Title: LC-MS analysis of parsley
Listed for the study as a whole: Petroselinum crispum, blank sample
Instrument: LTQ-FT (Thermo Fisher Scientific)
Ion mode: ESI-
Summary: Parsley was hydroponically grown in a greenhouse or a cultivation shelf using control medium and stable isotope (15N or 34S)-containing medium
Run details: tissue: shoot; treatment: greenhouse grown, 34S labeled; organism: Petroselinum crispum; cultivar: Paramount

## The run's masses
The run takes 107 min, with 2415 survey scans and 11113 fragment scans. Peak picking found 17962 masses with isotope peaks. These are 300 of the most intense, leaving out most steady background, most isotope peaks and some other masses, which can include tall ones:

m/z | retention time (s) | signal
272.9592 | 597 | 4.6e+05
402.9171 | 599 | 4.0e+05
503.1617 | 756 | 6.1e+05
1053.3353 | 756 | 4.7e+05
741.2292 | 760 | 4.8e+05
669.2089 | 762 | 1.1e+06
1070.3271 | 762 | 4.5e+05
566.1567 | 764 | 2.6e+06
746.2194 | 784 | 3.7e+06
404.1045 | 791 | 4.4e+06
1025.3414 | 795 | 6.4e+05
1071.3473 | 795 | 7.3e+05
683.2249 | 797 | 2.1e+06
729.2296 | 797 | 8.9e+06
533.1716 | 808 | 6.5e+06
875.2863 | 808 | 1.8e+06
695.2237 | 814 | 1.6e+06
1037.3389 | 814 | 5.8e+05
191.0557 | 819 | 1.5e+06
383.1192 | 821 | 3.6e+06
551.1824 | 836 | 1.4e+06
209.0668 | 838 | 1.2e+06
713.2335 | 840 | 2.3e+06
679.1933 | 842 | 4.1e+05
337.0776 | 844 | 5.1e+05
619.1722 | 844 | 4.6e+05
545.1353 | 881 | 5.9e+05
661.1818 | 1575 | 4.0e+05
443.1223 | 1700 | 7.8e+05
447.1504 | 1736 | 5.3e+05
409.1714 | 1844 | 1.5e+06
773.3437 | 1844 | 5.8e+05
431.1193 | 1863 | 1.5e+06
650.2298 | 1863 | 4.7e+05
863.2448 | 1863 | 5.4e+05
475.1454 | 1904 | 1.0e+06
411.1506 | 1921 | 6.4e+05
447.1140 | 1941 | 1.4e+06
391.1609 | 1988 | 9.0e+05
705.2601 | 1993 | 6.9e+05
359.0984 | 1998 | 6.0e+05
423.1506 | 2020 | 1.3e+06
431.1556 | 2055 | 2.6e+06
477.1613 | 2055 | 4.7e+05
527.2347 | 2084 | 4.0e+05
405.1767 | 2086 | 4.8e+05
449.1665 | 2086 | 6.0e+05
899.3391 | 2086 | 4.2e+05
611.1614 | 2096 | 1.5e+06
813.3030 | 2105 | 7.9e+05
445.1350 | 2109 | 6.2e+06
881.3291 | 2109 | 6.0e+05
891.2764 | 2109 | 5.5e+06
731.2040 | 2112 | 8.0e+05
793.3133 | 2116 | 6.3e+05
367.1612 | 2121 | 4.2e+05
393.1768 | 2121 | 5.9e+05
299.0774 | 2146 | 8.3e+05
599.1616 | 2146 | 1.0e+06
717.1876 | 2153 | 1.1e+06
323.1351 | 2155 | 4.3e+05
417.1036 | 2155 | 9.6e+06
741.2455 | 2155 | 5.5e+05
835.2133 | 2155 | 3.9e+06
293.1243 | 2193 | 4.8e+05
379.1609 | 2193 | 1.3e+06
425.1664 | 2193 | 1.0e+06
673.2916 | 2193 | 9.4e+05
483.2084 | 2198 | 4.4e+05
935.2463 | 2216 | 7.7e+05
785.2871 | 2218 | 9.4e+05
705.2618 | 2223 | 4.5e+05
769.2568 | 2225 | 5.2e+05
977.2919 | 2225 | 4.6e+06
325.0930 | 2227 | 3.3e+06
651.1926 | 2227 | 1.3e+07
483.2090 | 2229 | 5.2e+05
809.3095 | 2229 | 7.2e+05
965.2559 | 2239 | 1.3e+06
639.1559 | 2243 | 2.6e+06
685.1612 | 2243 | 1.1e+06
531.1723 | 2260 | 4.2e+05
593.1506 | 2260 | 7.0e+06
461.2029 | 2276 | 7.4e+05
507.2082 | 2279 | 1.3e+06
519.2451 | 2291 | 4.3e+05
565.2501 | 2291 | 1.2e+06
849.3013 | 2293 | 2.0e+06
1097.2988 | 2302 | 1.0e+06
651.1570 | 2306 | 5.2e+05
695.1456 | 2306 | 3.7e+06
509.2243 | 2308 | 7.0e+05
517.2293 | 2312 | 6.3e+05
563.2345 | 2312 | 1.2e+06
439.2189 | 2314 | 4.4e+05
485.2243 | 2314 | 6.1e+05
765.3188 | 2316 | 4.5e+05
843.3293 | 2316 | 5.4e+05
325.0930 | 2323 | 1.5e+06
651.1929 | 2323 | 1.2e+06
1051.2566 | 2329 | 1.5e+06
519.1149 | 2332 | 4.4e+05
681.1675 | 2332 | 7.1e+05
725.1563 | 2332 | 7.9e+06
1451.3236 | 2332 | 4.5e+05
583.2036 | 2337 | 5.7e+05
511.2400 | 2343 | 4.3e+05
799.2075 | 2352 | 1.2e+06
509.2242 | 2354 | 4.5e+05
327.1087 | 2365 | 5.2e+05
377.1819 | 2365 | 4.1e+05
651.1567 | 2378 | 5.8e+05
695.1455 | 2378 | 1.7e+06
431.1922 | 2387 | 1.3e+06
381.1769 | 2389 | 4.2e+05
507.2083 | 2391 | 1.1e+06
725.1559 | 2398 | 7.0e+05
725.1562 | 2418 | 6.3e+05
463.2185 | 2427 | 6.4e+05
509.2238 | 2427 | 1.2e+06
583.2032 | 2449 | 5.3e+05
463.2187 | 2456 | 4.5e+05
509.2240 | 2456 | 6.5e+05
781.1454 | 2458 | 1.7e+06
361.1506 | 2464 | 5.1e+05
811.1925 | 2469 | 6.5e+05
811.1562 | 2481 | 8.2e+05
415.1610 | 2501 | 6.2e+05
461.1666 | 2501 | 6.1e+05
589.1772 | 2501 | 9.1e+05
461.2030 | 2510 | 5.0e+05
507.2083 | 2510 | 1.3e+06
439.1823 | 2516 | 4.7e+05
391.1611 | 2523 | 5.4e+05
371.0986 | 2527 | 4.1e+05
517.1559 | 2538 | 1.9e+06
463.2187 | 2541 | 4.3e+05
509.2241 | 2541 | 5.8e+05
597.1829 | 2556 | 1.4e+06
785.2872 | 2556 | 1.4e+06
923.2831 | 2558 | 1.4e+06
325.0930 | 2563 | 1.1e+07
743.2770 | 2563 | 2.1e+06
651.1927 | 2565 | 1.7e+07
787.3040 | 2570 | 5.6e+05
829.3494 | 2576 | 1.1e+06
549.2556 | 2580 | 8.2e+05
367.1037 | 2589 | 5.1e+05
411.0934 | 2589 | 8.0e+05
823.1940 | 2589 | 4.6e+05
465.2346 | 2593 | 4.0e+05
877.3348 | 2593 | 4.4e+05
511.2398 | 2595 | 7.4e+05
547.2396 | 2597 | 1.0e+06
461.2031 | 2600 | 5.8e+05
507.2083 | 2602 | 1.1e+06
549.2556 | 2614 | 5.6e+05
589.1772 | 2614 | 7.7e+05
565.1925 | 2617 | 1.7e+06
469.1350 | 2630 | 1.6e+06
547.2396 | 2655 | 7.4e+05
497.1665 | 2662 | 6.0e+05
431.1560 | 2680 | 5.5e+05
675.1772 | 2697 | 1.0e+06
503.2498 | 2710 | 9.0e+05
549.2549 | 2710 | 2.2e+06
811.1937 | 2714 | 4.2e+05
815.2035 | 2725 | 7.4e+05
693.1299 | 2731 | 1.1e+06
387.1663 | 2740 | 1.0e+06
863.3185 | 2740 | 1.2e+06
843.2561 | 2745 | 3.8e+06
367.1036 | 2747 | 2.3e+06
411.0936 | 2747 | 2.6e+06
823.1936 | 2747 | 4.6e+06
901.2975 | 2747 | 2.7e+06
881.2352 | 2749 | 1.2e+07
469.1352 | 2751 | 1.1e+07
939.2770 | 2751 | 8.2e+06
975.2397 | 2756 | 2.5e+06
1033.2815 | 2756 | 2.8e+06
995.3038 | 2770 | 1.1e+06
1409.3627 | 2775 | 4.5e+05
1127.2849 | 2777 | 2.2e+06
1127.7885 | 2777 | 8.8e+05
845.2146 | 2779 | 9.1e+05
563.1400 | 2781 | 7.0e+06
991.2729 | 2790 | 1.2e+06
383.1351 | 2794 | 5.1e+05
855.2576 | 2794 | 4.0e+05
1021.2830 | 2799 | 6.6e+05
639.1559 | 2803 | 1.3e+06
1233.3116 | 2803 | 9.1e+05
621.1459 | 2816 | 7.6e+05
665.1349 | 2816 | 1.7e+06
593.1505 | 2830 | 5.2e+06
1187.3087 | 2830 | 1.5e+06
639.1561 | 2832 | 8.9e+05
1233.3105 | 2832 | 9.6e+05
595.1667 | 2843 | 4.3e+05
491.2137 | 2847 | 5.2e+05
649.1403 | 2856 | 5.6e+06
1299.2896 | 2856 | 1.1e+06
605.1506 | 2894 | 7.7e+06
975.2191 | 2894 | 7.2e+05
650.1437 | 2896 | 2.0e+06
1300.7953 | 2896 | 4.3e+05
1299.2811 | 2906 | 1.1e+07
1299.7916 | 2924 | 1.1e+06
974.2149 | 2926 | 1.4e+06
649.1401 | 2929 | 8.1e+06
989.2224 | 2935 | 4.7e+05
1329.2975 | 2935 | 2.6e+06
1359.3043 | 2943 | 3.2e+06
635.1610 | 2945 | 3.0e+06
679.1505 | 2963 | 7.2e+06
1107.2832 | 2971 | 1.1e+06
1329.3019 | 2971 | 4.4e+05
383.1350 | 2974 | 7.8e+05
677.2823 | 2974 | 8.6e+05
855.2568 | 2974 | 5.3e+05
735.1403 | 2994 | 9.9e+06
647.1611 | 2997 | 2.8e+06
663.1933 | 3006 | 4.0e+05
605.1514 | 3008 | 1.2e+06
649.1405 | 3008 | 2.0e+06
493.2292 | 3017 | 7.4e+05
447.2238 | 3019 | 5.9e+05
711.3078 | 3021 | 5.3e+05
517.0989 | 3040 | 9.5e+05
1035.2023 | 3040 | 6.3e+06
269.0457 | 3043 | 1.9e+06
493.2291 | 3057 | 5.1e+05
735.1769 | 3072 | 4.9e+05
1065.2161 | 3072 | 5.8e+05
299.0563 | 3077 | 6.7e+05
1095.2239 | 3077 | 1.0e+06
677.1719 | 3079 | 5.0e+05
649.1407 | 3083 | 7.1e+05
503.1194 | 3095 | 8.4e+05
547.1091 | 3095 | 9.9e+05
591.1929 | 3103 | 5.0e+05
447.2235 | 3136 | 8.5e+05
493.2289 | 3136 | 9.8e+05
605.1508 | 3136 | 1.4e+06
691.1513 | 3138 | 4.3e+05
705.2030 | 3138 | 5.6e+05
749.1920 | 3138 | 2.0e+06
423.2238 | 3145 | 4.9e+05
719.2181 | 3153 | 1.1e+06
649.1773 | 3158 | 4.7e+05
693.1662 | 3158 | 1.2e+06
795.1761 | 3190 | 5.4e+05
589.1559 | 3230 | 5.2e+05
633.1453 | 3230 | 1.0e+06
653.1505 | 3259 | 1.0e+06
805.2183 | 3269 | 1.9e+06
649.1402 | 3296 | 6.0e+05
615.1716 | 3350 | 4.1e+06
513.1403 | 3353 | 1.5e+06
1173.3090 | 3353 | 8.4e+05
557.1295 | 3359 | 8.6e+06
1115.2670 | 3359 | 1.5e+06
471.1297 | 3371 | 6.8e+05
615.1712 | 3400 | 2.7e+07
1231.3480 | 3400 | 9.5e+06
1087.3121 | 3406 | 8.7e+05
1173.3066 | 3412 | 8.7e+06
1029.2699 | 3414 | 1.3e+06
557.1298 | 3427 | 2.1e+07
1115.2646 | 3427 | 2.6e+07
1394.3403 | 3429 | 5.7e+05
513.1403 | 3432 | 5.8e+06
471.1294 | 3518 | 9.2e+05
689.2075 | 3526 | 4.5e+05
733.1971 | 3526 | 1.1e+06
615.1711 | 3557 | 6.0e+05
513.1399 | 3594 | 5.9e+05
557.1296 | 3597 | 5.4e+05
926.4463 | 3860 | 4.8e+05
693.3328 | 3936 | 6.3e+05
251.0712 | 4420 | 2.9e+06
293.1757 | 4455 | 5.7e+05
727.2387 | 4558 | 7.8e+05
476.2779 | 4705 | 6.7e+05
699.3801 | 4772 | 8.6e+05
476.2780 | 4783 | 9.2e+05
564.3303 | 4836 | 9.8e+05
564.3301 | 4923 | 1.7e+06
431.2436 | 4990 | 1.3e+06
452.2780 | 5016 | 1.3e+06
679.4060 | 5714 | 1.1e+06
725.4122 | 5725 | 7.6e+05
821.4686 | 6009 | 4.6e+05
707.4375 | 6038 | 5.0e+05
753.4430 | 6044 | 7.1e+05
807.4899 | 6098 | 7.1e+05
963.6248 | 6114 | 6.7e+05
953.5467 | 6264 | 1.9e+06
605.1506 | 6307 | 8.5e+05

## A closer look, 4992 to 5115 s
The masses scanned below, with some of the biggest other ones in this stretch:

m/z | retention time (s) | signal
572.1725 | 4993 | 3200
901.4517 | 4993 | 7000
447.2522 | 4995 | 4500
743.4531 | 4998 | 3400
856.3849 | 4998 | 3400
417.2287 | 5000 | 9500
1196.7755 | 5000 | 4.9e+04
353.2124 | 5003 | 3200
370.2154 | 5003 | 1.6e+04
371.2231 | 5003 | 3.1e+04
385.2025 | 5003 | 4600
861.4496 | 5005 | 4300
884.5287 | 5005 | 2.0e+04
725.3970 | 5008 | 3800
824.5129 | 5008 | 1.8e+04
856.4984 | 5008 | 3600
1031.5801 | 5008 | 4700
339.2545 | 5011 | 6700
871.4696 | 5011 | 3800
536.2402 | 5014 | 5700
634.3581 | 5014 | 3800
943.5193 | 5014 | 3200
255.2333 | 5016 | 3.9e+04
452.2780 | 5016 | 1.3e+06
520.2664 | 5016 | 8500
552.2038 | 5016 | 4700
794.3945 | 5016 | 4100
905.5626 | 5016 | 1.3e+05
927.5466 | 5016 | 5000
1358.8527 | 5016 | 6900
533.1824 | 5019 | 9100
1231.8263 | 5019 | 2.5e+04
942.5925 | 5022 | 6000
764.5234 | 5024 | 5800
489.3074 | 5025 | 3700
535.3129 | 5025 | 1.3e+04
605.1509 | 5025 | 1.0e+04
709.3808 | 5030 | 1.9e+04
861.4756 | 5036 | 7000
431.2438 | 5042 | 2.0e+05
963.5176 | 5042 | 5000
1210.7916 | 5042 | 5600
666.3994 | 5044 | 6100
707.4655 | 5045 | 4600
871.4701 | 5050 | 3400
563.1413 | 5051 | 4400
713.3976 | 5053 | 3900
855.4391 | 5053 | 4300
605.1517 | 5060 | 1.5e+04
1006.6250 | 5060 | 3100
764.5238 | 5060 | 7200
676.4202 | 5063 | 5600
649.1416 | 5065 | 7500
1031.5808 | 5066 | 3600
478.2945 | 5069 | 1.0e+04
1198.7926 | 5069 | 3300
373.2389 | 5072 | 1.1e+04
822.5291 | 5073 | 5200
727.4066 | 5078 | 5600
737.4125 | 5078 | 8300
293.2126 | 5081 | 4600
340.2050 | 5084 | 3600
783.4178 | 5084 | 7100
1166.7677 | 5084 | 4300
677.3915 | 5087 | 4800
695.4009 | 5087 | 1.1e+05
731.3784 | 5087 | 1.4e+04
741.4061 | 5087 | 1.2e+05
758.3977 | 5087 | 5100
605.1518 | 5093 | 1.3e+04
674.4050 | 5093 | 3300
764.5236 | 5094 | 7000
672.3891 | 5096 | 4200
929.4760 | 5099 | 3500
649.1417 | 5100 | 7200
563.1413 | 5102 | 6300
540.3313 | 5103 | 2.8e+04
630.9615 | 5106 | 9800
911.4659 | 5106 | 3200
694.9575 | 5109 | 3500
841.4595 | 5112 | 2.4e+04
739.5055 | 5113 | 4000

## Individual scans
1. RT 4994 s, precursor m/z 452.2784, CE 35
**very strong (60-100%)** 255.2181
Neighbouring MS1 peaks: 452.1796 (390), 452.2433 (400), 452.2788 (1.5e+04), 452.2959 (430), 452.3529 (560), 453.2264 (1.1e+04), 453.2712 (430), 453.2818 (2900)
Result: Tentative composition C21H43NO7P-. A better scan would help confirm this.

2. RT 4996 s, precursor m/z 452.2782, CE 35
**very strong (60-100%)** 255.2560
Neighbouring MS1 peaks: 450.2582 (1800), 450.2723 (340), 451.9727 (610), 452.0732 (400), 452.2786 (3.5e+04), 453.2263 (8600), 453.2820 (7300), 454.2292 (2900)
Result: Tentatively the lipid LPE 16:0 (C21H44NO7P, [M-H]-). A better scan would help confirm this. Confidence 0.53.

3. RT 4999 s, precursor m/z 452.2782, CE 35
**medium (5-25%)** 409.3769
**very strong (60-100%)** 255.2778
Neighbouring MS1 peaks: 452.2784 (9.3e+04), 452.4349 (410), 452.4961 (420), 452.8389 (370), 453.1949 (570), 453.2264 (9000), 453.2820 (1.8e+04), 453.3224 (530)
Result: Tentative composition C21H43NO7P-. A better scan would help confirm this.

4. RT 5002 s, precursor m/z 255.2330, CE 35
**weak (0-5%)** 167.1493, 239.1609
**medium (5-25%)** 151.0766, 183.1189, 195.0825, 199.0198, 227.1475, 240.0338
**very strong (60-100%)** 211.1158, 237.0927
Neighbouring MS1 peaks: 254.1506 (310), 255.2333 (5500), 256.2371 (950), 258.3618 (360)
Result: Tentative composition C16H31O2-. Some main peaks are unassigned, so the spectrum may be mixed.

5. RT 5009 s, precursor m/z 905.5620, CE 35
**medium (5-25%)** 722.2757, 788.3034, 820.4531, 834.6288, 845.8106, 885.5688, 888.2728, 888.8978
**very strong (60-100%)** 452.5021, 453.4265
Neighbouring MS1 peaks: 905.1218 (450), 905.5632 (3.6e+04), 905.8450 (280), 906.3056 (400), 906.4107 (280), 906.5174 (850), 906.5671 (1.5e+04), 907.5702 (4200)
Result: Tentative composition C42H87N2O14P2-. Another ion of the same compound would help confirm this. Some main peaks are unassigned, so the spectrum may be mixed.

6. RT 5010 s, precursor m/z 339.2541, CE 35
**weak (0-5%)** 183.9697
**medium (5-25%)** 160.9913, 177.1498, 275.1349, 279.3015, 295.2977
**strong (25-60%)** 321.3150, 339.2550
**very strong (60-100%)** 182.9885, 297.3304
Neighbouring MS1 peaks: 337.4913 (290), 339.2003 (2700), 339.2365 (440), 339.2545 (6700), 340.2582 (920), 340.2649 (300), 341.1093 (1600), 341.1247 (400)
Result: Tentative composition C20H35O4-. A better scan would help confirm this. Some main peaks are unassigned, so the spectrum may be mixed.

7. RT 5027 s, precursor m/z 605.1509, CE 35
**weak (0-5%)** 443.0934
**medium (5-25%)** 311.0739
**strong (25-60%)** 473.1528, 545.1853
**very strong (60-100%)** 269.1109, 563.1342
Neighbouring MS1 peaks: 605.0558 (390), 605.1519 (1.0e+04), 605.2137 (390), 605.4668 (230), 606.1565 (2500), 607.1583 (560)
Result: Ion formula C28H29O15-; adduct and structure open. A better scan would help confirm this. Some main peaks are unassigned, so the spectrum may be mixed.

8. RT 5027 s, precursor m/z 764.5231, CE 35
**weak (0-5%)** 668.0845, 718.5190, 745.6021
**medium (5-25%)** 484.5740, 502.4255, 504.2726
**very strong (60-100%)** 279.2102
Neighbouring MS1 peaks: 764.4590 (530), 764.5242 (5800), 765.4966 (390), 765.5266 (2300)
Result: Tentatively the lipid PE 38:5 (C43H76NO8P, [M-H]-). Another ion of the same compound would help confirm this. Confidence 0.55.
Peak formulas, by exact mass: 718.5190: C42H73NO6P- (CH2O2 lost) | 504.2726: C24H43NO8P- | 502.4255: C32H56NO3- | 279.2102: C14H32O3P-

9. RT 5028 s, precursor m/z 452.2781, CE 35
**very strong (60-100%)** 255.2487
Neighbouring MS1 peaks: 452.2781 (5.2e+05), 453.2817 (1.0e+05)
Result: Tentative composition C21H43NO7P-. A better scan would help confirm this. Some main peaks are unassigned, so the spectrum may be mixed.

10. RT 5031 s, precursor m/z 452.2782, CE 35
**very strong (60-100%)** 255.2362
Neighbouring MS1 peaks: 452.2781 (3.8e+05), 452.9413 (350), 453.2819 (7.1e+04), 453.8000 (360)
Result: Tentatively the lipid LPE 16:0 (C21H44NO7P, [M-H]-). Some main peaks are unassigned, so the spectrum may be mixed.

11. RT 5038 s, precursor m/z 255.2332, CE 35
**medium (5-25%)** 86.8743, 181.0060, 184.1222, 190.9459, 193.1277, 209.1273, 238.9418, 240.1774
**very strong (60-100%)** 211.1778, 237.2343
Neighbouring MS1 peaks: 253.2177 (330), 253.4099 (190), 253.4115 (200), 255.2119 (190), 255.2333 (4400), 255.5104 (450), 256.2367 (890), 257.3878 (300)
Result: Tentative composition C16H31O2-. Some main peaks are unassigned, so the spectrum may be mixed.

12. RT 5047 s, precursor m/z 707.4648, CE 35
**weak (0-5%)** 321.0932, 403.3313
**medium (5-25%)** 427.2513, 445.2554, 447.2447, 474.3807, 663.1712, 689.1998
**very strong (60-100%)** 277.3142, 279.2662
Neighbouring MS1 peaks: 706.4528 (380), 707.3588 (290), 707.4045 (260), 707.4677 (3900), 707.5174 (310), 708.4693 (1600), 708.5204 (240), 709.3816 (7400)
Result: [M+Na-2H]- of C38H71O8P; a weak lead is CCCCCC=CCC=CCCCCCCCC(=O)OC(COC(=O)CCCCCCCCCCCCCCC)COP(=O)(O)OC or something close to it. Another ion of the same compound would help confirm this. Confidence 0.68.
Peak formulas, by exact mass: 279.2662: C17H36NaO-

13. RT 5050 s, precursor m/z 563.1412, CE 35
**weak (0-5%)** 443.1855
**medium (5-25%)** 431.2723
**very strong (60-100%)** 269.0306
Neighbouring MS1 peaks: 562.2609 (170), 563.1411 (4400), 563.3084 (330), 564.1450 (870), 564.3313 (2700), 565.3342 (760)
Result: Tentative formulas, best first: C26H27O14-, score 0.67. The first would be C26H28O14 as [M-H]-.

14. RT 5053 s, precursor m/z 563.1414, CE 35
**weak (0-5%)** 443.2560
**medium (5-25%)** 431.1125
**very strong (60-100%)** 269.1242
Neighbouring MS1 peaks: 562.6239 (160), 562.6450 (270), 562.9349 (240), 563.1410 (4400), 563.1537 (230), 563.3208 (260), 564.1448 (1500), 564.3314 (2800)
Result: Tentative formulas, best first: C26H27O14-, score 0.90. The first would be C26H28O14 as [M-H]-.

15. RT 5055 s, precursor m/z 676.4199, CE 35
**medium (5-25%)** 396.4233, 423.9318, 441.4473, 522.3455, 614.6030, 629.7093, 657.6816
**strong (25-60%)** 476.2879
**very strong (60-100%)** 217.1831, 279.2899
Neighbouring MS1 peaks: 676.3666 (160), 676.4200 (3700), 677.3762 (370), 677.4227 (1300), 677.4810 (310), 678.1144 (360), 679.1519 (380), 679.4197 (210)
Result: Tentative composition C34H63NO10P-. A better scan would help confirm this. Some main peaks are unassigned, so the spectrum may be mixed.

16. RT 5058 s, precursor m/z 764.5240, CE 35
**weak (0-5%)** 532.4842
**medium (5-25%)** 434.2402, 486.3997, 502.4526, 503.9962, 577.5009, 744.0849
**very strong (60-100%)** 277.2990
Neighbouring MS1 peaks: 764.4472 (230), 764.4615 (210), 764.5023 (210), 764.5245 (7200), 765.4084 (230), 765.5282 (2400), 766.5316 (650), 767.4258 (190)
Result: Tentative composition C43H75NO8P-. Another ion of the same compound would help confirm this. Some main peaks are unassigned, so the spectrum may be mixed.

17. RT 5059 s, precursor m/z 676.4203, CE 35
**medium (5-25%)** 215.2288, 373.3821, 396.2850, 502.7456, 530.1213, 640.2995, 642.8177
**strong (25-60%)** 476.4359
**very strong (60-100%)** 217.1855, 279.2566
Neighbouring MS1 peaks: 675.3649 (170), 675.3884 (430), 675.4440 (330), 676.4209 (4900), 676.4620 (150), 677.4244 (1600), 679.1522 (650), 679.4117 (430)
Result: Tentative composition C34H63NO10P-. A better scan would help confirm this.

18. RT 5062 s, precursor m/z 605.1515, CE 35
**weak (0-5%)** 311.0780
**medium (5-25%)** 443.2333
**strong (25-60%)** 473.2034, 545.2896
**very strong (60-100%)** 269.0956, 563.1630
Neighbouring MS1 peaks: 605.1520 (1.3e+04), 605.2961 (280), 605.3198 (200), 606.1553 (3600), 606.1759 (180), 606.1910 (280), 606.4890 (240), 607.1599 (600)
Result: Ion formula C28H29O15-; adduct and structure open. A better scan would help confirm this. Some main peaks are unassigned, so the spectrum may be mixed.

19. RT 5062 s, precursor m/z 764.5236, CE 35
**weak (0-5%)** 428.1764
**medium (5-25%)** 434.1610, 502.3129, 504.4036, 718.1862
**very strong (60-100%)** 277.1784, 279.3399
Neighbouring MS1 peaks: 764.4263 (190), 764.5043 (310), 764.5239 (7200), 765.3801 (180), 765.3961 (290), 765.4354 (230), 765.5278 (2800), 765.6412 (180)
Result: Tentative composition C43H75NO8P-. Another ion of the same compound would help confirm this.

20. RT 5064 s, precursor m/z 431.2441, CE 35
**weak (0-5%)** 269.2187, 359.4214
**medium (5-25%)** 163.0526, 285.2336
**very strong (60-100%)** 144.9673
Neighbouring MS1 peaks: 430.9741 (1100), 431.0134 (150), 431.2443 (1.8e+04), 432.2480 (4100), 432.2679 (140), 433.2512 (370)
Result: Ion formula C25H35O6-; adduct and structure open. A better scan would help confirm this. Some main peaks are unassigned, so the spectrum may be mixed.

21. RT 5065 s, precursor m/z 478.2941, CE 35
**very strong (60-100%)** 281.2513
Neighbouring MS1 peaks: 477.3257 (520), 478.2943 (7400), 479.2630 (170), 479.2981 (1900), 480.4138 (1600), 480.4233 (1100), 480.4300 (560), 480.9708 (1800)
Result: Tentative composition C23H45NO7P-. A better scan would help confirm this.

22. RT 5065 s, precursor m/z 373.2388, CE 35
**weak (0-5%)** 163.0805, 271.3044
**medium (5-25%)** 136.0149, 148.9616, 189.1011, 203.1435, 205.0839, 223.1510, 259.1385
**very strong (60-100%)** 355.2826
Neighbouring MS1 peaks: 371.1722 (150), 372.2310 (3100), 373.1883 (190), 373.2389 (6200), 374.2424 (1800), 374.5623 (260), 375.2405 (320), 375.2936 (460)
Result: Tentative composition C23H33O4-. A better scan would help confirm this. Some main peaks are unassigned, so the spectrum may be mixed.

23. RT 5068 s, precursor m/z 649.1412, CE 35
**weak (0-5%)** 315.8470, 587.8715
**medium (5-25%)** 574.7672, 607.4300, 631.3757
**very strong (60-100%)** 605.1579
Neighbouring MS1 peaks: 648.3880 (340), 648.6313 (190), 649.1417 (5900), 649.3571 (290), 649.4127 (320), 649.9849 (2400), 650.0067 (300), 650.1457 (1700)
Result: Tentative formulas, best first: C21H35N2O17P2-, score 0.08.

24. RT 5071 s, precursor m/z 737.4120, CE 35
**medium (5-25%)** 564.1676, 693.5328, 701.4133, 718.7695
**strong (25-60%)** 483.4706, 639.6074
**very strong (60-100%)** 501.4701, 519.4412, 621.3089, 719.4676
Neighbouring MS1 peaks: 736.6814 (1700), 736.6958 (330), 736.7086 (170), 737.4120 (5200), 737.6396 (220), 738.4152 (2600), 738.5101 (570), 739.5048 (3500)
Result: Tentative composition C39H61O13-.

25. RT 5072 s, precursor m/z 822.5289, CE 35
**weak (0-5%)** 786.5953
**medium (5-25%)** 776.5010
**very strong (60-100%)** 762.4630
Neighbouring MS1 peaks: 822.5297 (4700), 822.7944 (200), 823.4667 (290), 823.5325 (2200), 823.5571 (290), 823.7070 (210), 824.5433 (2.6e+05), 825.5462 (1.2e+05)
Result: Tentative composition C45H77NO10P-. A better scan would help confirm this. Some main peaks are unassigned, so the spectrum may be mixed.

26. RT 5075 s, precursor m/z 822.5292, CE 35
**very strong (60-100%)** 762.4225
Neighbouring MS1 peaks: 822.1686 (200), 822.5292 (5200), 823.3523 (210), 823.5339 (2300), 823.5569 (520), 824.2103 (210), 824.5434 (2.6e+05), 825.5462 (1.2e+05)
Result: Tentative composition C45H77NO10P-. A better scan would help confirm this. Some main peaks are unassigned, so the spectrum may be mixed.

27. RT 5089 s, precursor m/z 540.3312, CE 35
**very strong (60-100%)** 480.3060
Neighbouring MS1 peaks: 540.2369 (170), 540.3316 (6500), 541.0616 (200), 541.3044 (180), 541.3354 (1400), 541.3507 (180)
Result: Formula only (level 4): C31H42F3N5, [M-H]-.
Peak formulas, by exact mass: 480.3060: C29H38F2N4-•

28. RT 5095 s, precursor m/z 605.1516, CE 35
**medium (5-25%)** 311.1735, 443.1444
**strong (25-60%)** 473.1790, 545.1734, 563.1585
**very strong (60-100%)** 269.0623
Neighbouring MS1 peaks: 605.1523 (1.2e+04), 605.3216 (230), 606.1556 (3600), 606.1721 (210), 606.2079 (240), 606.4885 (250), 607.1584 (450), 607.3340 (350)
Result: Tentative composition C28H29O15-. A better scan would help confirm this.

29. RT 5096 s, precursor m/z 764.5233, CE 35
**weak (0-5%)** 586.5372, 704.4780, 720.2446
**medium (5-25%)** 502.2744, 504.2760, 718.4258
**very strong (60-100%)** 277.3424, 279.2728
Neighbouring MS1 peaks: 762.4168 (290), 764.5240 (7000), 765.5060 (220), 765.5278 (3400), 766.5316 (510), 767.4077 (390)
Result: Tentative composition C43H75NO8P-. Another ion of the same compound would help confirm this. Some main peaks are unassigned, so the spectrum may be mixed.

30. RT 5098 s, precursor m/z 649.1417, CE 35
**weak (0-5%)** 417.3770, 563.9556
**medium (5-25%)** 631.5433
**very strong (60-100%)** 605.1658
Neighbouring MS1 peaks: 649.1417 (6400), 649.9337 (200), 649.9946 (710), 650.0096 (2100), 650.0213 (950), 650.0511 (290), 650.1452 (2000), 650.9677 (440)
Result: Tentative composition C29H29O17-. A better scan would help confirm this. Some main peaks are unassigned, so the spectrum may be mixed.

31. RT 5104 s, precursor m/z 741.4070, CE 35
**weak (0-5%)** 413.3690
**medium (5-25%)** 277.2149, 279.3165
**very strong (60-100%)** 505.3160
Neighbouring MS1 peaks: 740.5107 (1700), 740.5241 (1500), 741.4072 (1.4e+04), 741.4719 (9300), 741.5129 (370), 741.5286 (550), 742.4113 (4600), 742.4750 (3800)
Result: Tentative composition C38H61O14-. A better scan would help confirm this. Confidence 0.81.
Peak formulas, by exact mass: 505.3160: C29H45O7-

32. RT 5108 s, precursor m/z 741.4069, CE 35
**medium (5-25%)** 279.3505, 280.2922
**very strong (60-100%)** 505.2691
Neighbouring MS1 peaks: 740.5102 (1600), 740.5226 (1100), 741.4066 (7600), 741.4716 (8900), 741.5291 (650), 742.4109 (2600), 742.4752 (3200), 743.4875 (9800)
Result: Tentative composition C38H61O14-. A better scan would help confirm this. The spectrum may be mixed.

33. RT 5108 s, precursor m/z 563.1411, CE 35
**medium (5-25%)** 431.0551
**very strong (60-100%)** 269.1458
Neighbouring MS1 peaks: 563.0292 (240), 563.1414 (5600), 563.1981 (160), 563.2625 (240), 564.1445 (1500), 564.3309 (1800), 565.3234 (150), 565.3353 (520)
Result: Tentative composition C26H27O14-. A better scan would help confirm this. Some main peaks are unassigned, so the spectrum may be mixed.

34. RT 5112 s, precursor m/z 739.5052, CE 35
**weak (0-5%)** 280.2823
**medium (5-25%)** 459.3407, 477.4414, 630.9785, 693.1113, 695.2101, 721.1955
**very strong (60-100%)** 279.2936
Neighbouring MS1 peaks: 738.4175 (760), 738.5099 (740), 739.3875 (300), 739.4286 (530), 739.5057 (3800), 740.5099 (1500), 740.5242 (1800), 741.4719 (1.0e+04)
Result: Tentative formulas, best first: C47H67N2O5-, score 0.17.

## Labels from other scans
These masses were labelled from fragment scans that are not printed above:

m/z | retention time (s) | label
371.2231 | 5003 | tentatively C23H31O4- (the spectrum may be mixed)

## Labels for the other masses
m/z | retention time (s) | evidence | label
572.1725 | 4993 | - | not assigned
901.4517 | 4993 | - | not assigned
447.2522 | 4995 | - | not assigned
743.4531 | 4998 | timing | probably [2M-H]- of the molecule that gives 371.2231 (tentatively C23H32O4)
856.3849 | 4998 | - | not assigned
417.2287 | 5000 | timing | probably [M+HCOO]- of the molecule that gives 371.2231 (tentatively C23H32O4)
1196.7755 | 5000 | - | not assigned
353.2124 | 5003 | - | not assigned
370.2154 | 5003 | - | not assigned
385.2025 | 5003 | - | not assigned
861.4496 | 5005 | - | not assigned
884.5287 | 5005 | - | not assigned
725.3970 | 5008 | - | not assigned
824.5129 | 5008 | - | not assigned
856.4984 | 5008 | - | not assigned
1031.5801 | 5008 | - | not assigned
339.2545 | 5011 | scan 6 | tentatively C20H35O4- (the spectrum may be mixed)
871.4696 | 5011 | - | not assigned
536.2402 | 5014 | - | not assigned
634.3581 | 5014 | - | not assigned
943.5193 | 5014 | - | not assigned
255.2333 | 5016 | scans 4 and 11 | tentatively C16H31O2- (the spectrum may be mixed)
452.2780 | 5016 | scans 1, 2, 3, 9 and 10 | tentatively LPE 16:0, C21H44NO7P [M-H]-
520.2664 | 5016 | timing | probably [M-H+HCOONa]- of the molecule that gives 452.2780 (tentatively LPE 16:0)
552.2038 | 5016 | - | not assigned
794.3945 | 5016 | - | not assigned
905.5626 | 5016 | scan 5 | tentatively C42H87N2O14P2- (the spectrum may be mixed)
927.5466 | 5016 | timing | probably [2M+Na-2H]- of the molecule that gives 452.2780 (tentatively LPE 16:0)
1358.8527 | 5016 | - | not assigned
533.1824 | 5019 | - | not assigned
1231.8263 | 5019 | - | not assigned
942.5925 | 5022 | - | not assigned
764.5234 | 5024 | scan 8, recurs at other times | tentatively PE 38:5, C43H76NO8P [M-H]- (perhaps background, or a peak's tail)
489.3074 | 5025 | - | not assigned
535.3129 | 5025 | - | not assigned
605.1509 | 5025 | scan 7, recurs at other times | probably C28H29O15- (the spectrum may be mixed) (perhaps background, or a peak's tail)
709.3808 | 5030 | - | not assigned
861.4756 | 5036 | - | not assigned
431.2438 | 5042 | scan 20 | probably C25H35O6- (the spectrum may be mixed)
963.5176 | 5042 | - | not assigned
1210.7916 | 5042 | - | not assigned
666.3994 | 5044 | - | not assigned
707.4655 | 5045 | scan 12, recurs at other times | tentatively CCCCCC=CCC=CCCCCCCCC(=O)OC(COC(=O)CCCCCCCCCCCCCCC)COP(=O)(O)OC or an isomer, C38H71O8P [M+Na-2H]- (perhaps background, or a peak's tail)
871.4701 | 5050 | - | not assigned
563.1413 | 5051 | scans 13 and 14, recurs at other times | not assigned (perhaps background, or a peak's tail)
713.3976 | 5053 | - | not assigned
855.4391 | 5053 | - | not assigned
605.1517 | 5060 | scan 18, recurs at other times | probably C28H29O15- (the spectrum may be mixed) (perhaps background, or a peak's tail)
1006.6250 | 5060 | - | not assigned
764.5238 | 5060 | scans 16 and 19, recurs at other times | tentatively C43H75NO8P- (the spectrum may be mixed) (perhaps background, or a peak's tail)
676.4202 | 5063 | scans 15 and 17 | tentatively C34H63NO10P- (the spectrum may be mixed)
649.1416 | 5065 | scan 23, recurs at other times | not assigned (perhaps background, or a peak's tail)
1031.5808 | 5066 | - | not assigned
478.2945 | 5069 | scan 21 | tentatively C23H45NO7P-
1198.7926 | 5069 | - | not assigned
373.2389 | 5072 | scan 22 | tentatively C23H33O4- (the spectrum may be mixed)
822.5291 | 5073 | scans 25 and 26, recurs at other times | tentatively C45H77NO10P- (the spectrum may be mixed) (perhaps background, or a peak's tail)
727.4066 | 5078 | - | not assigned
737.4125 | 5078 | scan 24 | tentatively C39H61O13-
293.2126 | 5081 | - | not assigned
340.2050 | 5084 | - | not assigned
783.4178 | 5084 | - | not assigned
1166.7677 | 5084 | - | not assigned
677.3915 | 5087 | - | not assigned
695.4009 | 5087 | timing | probably [M-H]- of the molecule that gives 741.4061 (tentatively C37H60O12)
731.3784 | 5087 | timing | probably [M+Cl]- of the molecule that gives 741.4061 (tentatively C37H60O12)
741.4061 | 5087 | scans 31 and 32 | tentatively C38H61O14-, which with 695.4009, 731.3784 and 758.3977 fits [M+HCOO]- of C37H60O12
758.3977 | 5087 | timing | probably [M+NO3]- of the molecule that gives 741.4061 (tentatively C37H60O12)
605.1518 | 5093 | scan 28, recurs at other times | tentatively C28H29O15- (perhaps background, or a peak's tail)
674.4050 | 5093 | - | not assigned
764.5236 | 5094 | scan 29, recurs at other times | tentatively C43H75NO8P- (the spectrum may be mixed) (perhaps background, or a peak's tail)
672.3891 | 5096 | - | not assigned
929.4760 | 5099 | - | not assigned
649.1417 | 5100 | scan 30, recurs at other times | tentatively C29H29O17- (the spectrum may be mixed) (perhaps background, or a peak's tail)
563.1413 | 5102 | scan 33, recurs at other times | tentatively C26H27O14- (the spectrum may be mixed) (perhaps background, or a peak's tail)
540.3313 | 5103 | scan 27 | probably C31H42F3N5 [M-H]-
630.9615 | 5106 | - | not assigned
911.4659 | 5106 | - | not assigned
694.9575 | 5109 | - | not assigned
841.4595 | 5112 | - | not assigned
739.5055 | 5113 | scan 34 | not assigned

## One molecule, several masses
- At 5003 s, 3 masses probably come from one molecule, C23H32O4: 371.2231 [M-H]-, 417.2287 [M+HCOO]- and 743.4531 [2M-H]-.
- At 5016 s, 3 masses probably come from one molecule, tentatively LPE 16:0 (C21H44NO7P): 452.2780 [M-H]-, 520.2664 [M-H+HCOONa]- and 927.5466 [2M+Na-2H]-.
- At 5087 s, 4 masses probably come from one molecule, C37H60O12: 741.4061 [M+HCOO]-, 695.4009 [M-H]-, 731.3784 [M+Cl]- and 758.3977 [M+NO3]-.